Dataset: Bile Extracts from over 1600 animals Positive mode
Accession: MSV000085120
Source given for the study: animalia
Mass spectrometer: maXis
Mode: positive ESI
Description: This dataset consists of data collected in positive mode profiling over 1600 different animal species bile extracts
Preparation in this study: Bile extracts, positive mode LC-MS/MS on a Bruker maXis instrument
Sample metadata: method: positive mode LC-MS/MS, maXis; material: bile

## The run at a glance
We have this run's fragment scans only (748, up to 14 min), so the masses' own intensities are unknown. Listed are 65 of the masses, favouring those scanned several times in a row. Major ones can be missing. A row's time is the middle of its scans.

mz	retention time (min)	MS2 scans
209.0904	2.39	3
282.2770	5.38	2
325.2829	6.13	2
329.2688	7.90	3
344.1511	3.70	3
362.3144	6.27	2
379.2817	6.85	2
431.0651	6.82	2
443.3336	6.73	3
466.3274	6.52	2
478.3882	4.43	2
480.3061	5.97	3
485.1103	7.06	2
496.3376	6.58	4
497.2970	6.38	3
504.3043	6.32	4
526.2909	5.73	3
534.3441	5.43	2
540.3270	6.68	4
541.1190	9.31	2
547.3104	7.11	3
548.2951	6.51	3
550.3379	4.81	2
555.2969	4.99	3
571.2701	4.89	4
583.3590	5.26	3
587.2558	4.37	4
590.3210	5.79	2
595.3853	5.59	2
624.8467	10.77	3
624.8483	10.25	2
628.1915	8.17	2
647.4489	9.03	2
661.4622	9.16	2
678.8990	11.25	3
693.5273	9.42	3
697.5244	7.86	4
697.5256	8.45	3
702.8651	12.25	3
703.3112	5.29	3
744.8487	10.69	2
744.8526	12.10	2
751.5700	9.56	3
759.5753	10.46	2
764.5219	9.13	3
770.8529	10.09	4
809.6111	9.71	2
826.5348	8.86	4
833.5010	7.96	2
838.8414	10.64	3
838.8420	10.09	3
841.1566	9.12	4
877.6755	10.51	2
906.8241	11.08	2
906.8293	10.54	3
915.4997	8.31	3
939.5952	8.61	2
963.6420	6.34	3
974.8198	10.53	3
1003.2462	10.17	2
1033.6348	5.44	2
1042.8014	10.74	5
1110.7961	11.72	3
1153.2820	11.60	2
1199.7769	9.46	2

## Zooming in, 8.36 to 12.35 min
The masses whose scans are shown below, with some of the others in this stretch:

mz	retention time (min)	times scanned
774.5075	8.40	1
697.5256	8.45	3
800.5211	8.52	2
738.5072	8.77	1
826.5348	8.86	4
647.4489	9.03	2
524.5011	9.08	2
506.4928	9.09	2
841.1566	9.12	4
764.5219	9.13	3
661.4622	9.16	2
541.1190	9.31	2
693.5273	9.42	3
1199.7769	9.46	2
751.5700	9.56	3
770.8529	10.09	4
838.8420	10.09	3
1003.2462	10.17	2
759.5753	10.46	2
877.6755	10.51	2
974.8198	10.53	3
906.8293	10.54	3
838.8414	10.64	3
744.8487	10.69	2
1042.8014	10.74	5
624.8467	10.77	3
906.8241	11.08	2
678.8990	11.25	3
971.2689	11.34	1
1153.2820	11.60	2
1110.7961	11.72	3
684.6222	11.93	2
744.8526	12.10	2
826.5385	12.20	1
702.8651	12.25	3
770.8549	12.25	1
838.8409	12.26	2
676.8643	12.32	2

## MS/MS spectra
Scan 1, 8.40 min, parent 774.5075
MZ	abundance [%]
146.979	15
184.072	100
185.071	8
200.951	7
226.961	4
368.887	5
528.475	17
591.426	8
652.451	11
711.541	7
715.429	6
Tentative composition C42H74NNaO8P+. A better scan would help confirm this.
Assigned peaks: m/z 715.429 C39H65NaO8P+ loss of C3H9N

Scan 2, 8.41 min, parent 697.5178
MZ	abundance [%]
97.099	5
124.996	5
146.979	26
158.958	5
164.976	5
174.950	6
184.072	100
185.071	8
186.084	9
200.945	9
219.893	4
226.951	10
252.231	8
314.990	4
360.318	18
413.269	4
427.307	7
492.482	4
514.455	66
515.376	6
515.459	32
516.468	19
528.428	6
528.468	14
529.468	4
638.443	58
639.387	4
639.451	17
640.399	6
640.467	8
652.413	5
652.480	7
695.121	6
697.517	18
Ion formula C37H75N2NaO6P+; adduct and structure open.
Assigned peaks: m/z 697.517 C37H75N2NaO6P+ precursor; m/z 640.467 C34H68NNaO6P+ loss of C3H7N; m/z 638.443 C34H66NNaO6P+ loss of C3H9N; m/z 515.376 C27H57NaO5P+ loss of C10H18N2O; m/z 360.318 C22H43NNaO+; m/z 252.231 C16H30NO+; m/z 124.996 C4HN2O3+

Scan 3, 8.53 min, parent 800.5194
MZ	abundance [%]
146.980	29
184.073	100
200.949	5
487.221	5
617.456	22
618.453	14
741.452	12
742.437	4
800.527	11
Ion formula C44H76NNaO8P+; adduct and structure open. Class: Glycerophospholipids.
Assigned peaks: m/z 742.437 C40H66NNaO8P+ loss of C4H10; m/z 487.221 C25H37NaO6P+; m/z 146.980 C2H5NaO4P+

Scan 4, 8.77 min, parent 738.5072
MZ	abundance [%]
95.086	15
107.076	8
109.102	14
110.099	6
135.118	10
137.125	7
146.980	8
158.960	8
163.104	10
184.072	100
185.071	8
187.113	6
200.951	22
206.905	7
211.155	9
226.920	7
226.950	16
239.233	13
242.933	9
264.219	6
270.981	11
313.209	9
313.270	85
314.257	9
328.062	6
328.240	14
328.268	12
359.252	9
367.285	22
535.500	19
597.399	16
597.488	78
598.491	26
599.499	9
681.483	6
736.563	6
Ion formula C41H73NO8P+; adduct and structure open. Class: Glycerophospholipids.
Assigned peaks: m/z 681.483 C39H70O7P+ loss of C2H3NO; m/z 599.499 C39H67O4+ loss of C2H6NO4P; m/z 597.488 C39H65O4+ loss of C2H8NO4P; m/z 313.270 C19H37O3+; m/z 313.209 C14H34O5P+; m/z 239.233 C16H31O+; m/z 184.072 C5H15NO4P+; m/z 109.102 C8H13+; m/z 95.086 C7H11+

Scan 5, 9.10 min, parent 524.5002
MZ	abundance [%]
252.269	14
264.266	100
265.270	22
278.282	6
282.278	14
Level 3: Cer 18:1;O2/15:0 | C33H65NO3 | [M+H]+.
Assigned peaks: m/z 282.278 C18H36NO+; m/z 278.282 C19H36N+; m/z 264.266 C18H34N+; m/z 252.269 C17H34N+

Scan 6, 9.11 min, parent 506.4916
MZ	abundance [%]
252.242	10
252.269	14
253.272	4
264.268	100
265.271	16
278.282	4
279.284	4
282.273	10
[M+H-H2O]+ of Cer 18:1;O2/15:0, C33H65NO3 (rule-based lipid annotation).
Assigned peaks: m/z 278.282 C19H36N+; m/z 264.268 C18H34N+

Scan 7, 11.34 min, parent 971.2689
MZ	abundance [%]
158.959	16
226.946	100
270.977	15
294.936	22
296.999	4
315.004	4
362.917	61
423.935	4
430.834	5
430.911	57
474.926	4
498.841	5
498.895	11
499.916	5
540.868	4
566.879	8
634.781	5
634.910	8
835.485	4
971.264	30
Likely siloxane background ion. A better scan would help confirm this.

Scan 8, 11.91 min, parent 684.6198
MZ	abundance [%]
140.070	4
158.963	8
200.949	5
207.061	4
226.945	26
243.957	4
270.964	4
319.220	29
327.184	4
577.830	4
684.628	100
Tentative composition C45H82NO3+. This ion alone may not settle the call.

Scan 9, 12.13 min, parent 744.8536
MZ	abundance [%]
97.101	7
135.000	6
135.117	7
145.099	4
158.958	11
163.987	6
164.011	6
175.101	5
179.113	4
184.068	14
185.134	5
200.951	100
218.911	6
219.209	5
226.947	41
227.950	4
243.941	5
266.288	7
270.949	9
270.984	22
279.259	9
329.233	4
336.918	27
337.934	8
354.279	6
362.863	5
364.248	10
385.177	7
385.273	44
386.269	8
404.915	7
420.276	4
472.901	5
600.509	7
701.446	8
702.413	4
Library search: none. No confident formula. Fragments with one fitting formula: 135.117 C10H15+, 97.101 C7H13+.

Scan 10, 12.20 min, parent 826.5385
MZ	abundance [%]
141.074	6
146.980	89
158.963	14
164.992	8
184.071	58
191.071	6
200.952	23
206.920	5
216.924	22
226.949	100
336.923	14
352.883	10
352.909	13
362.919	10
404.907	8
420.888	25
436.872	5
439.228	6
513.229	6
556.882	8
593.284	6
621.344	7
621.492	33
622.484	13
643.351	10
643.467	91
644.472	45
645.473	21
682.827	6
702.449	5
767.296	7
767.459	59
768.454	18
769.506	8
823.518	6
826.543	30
Tentative composition C48H77NO8P+. A better scan would help confirm this.

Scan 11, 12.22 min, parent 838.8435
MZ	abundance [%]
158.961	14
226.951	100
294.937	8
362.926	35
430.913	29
Likely salt cluster ion.

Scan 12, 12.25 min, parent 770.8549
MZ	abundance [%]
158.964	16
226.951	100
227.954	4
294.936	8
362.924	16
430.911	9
Likely salt cluster ion. A better scan would help confirm this.

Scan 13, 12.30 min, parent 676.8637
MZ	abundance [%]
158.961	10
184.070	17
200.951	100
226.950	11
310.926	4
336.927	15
Likely inorganic or metal-containing ion.

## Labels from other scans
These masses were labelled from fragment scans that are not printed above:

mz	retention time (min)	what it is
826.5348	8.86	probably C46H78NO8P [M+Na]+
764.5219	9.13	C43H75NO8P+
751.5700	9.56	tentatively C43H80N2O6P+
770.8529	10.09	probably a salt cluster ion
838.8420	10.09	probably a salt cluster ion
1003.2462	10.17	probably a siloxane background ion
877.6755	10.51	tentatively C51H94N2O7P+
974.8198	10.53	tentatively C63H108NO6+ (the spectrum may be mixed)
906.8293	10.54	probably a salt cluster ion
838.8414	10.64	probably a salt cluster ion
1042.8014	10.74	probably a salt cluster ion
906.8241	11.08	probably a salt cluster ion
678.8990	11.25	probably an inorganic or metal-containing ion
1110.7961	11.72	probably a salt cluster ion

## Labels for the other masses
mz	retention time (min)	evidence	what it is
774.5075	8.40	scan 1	tentatively C42H74NNaO8P+
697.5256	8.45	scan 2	C37H75N2NaO6P+
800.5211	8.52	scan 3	C44H76NNaO8P+
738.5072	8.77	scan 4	C41H73NO8P+
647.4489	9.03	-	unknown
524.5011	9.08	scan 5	Cer 18:1;O2/15:0, C33H65NO3 [M+H]+
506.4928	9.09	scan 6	Cer 18:1;O2/15:0, C33H65NO3 [M+H-H2O]+
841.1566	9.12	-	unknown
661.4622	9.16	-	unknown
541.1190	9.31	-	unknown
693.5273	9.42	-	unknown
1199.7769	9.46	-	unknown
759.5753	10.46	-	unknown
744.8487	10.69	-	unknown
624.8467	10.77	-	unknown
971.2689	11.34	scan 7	probably a siloxane background ion
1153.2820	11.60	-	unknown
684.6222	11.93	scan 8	tentatively C45H82NO3+
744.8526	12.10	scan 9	unknown
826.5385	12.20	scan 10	tentatively C48H77NO8P+
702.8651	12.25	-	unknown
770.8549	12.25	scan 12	probably a salt cluster ion
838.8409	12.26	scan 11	probably a salt cluster ion
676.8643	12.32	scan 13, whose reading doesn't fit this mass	unknown